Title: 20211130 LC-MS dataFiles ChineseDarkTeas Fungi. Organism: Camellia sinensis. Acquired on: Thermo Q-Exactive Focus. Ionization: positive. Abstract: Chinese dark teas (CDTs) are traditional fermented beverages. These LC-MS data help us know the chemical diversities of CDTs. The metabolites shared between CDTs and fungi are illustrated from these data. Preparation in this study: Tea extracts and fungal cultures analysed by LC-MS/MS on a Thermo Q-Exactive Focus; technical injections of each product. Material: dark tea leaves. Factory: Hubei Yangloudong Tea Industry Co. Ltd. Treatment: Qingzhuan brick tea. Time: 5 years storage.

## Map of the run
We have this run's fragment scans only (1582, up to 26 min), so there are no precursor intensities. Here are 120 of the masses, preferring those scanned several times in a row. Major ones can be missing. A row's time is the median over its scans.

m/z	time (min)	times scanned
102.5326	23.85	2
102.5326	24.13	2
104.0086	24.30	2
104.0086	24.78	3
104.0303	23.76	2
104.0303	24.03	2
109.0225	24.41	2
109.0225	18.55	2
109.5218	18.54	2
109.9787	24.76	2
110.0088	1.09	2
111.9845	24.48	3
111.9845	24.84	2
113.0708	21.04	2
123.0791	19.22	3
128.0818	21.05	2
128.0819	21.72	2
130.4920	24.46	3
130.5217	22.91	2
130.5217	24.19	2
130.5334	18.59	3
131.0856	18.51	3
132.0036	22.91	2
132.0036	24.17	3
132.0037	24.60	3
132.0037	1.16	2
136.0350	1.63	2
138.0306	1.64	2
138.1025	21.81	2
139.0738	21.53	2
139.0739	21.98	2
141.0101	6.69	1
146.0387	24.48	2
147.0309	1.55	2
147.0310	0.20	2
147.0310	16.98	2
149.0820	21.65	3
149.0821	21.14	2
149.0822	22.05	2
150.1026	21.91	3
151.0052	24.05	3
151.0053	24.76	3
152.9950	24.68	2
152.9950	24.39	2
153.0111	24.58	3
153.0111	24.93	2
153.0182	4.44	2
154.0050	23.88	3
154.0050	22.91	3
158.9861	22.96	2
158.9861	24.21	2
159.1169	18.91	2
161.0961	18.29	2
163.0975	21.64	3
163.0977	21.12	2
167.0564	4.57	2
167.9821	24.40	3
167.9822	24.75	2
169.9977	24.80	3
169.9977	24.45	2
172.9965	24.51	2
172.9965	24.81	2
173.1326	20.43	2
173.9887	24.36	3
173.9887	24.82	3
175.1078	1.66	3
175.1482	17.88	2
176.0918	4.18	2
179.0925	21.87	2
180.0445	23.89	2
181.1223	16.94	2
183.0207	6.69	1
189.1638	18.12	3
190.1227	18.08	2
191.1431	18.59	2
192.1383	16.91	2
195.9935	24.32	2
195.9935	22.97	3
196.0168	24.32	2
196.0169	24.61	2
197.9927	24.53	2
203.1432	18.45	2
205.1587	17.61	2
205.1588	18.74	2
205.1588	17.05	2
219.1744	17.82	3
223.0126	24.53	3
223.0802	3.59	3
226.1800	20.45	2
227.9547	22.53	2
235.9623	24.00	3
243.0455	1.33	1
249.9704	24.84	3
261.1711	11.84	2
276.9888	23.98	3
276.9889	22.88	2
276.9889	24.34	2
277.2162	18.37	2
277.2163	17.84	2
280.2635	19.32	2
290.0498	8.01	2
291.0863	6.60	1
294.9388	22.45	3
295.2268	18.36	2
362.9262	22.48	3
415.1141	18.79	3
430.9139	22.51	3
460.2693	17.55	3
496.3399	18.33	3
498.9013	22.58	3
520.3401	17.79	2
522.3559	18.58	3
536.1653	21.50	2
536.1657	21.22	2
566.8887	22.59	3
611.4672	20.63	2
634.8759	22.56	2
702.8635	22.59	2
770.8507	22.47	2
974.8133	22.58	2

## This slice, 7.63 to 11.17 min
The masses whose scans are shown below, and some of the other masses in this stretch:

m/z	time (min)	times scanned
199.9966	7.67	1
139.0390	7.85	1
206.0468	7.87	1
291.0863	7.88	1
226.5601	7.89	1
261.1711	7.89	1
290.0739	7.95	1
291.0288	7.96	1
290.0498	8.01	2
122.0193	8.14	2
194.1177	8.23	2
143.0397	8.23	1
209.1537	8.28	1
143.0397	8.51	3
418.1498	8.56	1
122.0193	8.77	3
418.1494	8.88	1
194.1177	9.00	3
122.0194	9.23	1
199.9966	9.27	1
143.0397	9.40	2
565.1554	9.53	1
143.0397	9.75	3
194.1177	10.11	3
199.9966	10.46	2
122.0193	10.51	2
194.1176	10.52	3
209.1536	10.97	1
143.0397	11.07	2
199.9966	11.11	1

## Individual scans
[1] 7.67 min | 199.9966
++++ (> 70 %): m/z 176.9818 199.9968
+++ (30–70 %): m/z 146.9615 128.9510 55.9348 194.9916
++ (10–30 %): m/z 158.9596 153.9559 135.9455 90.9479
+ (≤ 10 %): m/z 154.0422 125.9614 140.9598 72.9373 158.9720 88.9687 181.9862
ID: Reads as inorganic or metal-containing ion. Estimated probability 0.80.

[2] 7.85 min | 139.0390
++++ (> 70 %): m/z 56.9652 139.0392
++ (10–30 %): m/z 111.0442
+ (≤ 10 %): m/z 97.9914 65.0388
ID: Best ion formula, uncertain: C7H7O3+. A better scan would help confirm this. Much of the strong signal is not assigned to this ion.

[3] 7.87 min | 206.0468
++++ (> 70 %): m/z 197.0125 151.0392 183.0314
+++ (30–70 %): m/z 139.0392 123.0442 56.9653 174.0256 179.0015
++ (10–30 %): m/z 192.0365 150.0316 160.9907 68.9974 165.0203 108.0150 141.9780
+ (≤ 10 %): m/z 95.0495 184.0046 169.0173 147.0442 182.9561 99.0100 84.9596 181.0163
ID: Reads as calcium adduct ion (CaC7H13NO2Na+). Estimated probability 0.56.

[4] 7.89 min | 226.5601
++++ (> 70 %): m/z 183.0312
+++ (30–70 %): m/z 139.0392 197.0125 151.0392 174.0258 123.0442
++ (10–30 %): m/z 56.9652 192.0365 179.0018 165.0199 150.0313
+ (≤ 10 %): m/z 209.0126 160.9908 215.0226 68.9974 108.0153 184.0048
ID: Unassigned.

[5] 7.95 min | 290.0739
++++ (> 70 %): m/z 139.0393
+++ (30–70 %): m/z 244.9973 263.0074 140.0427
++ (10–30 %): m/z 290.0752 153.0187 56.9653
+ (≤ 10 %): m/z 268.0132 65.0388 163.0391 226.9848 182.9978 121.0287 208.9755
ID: The ion is C15H13O6+. What was isolated is the M+1 isotope of that ion.

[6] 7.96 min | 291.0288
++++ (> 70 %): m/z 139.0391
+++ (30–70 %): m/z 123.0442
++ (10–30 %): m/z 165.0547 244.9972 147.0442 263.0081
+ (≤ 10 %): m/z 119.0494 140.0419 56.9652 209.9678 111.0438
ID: Fragments with one fitting formula: 139.0391 C7H7O3+, 123.0442 C7H7O2+.

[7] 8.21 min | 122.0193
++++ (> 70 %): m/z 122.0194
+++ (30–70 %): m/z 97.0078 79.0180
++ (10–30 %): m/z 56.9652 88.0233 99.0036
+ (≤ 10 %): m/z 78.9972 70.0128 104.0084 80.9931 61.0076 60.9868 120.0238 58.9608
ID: Mass differences fit H2O to 104.0084.

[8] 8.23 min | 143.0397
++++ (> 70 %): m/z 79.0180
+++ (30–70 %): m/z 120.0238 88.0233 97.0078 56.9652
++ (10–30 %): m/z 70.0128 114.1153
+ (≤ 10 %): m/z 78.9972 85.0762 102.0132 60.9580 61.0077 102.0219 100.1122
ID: Unassigned.

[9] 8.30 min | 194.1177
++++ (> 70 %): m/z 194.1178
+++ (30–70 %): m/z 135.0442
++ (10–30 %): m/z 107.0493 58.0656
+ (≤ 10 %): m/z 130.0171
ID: Likely formula C11H16NO2 ([M]+, ion C11H16NO2+). Estimated probability 0.88.
Peak assignments: 194.1178 C11H16NO2+ (precursor); 135.0442 C8H7O2+ (C3H9N lost); 107.0493 C7H7O+ (C4H9NO lost); 58.0656 C3H8N+
Candidates for C11H16NO2 [M]+, with the chance of each: (4-carboxyphenyl)methyl-trimethylazanium, C[N+](C)(C)Cc1ccc(C(=O)O)cc1, p=0.52; (3-carboxyphenyl)methyl-trimethylazanium, C[N+](C)(C)Cc1cccc(C(=O)O)c1, p=0.06; not listed, p=0.42

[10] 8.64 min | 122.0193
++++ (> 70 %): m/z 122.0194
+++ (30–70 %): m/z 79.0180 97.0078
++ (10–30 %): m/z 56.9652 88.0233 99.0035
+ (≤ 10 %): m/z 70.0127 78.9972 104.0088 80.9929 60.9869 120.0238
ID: Mass differences fit H2O to 104.0088.

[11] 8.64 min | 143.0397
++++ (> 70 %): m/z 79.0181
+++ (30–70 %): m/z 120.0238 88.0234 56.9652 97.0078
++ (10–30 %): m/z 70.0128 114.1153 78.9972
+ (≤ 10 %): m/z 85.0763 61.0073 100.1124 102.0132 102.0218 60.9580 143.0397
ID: Not annotated.

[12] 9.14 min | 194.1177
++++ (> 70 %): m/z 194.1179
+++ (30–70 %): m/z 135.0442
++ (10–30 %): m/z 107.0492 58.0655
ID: Likely formula C11H16NO2 ([M]+, ion C11H16NO2+). Estimated probability 0.88.
Peak assignments: 194.1179 C11H16NO2+ (precursor); 135.0442 C8H7O2+ (C3H9N lost); 107.0492 C7H7O+ (C4H9NO lost); 58.0655 C3H8N+
Candidates for C11H16NO2 [M]+, with the chance of each: (4-carboxyphenyl)methyl-trimethylazanium, C[N+](C)(C)Cc1ccc(C(=O)O)cc1, p=0.52; (3-carboxyphenyl)methyl-trimethylazanium, C[N+](C)(C)Cc1cccc(C(=O)O)c1, p=0.06; not listed, p=0.42

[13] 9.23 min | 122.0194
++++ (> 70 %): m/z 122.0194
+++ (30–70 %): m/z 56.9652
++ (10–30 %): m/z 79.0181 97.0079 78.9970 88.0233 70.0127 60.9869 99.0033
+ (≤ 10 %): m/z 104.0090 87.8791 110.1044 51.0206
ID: Mass differences fit H2O to 104.0090.

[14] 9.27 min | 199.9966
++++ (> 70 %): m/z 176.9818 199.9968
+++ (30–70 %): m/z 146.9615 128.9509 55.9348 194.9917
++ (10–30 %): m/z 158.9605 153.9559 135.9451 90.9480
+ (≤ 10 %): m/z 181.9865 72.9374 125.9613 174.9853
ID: Reads as inorganic or metal-containing ion. Estimated probability 0.80.

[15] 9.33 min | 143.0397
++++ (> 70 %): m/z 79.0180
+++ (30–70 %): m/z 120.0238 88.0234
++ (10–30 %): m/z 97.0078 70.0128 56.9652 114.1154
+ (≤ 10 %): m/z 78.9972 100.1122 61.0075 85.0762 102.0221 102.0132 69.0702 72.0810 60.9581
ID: Unassigned.

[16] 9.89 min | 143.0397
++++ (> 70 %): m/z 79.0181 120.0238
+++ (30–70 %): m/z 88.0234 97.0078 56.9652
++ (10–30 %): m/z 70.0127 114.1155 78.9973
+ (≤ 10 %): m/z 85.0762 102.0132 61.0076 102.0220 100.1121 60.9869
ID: Unknown.

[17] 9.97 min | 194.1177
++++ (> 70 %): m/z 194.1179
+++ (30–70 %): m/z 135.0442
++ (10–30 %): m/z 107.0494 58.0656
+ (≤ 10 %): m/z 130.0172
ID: Likely formula C11H16NO2 ([M]+, ion C11H16NO2+). Estimated probability 0.87.
Peak assignments: 194.1179 C11H16NO2+ (precursor); 135.0442 C8H7O2+ (C3H9N lost); 107.0494 C7H7O+ (C4H9NO lost); 58.0656 C3H8N+
Candidates for C11H16NO2 [M]+, with the chance of each: (4-carboxyphenyl)methyl-trimethylazanium, C[N+](C)(C)Cc1ccc(C(=O)O)cc1, p=0.52; (3-carboxyphenyl)methyl-trimethylazanium, C[N+](C)(C)Cc1cccc(C(=O)O)c1, p=0.06; not listed, p=0.42

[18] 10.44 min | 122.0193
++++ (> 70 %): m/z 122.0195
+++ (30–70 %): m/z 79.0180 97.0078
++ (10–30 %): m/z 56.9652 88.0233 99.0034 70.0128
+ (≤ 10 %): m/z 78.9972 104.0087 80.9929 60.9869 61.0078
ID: Mass differences fit H2O to 104.0087.

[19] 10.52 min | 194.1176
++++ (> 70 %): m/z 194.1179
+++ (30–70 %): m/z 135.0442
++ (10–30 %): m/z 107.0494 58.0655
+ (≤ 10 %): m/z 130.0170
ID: Likely formula C11H16NO2 ([M]+, ion C11H16NO2+). Estimated probability 0.87.
Peak assignments: 194.1179 C11H16NO2+ (precursor); 135.0442 C8H7O2+ (C3H9N lost); 107.0494 C7H7O+ (C4H9NO lost); 58.0655 C3H8N+
Candidates for C11H16NO2 [M]+, with the chance of each: (4-carboxyphenyl)methyl-trimethylazanium, C[N+](C)(C)Cc1ccc(C(=O)O)cc1, p=0.52; (3-carboxyphenyl)methyl-trimethylazanium, C[N+](C)(C)Cc1cccc(C(=O)O)c1, p=0.06; not listed, p=0.42

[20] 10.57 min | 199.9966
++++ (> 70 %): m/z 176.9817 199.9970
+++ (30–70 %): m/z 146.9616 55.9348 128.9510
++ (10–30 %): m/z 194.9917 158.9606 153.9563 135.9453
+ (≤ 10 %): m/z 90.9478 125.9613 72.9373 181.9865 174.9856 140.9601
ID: Reads as inorganic or metal-containing ion. Estimated probability 0.80.

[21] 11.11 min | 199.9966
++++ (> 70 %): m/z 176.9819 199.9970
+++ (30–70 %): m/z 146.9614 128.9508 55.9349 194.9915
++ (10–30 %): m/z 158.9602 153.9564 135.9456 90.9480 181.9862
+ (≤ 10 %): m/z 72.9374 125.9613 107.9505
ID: Reads as inorganic or metal-containing ion. Estimated probability 0.80.

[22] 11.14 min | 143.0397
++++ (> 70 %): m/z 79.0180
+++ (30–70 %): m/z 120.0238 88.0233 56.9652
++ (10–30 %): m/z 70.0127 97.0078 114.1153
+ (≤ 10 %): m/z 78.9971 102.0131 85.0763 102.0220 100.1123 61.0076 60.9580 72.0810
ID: Unassigned.

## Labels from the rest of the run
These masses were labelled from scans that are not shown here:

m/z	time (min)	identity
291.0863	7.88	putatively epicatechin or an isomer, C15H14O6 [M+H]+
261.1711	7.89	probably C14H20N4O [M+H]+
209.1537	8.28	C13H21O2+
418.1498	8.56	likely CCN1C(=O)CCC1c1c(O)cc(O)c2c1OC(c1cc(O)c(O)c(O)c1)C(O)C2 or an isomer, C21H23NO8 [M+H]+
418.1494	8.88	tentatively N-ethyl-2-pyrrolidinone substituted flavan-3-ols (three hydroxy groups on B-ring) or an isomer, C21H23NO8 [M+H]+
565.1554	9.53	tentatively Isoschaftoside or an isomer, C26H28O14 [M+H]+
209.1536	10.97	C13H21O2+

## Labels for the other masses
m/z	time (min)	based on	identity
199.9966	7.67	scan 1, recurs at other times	probably an inorganic or metal-containing ion (perhaps background, or a peak's tail)
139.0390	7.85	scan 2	tentatively C7H7O3+ (the spectrum may be mixed)
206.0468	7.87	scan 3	probably a calcium adduct ion
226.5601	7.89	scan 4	unassigned
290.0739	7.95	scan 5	perhaps an isotope peak of C15H13O6+
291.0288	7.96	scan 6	unassigned
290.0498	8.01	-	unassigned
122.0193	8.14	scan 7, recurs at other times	unassigned (perhaps background, or a peak's tail)
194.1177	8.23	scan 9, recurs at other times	probably C11H16NO2 [M]+ (perhaps background, or a peak's tail)
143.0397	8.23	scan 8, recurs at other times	unassigned (perhaps background, or a peak's tail)
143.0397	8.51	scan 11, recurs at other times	unassigned (perhaps background, or a peak's tail)
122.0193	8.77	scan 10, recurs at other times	unassigned (perhaps background, or a peak's tail)
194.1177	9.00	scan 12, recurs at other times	probably C11H16NO2 [M]+ (perhaps background, or a peak's tail)
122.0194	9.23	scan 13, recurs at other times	unassigned (perhaps background, or a peak's tail)
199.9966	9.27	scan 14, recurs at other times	probably an inorganic or metal-containing ion (perhaps background, or a peak's tail)
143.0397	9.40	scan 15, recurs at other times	unassigned (perhaps background, or a peak's tail)
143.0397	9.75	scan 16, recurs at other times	unassigned (perhaps background, or a peak's tail)
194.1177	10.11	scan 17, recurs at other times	probably C11H16NO2 [M]+ (perhaps background, or a peak's tail)
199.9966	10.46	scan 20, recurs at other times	probably an inorganic or metal-containing ion (perhaps background, or a peak's tail)
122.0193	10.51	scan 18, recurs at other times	unassigned (perhaps background, or a peak's tail)
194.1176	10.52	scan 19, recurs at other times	probably C11H16NO2 [M]+ (perhaps background, or a peak's tail)
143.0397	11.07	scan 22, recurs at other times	unassigned (perhaps background, or a peak's tail)
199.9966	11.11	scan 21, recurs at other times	probably an inorganic or metal-containing ion (perhaps background, or a peak's tail)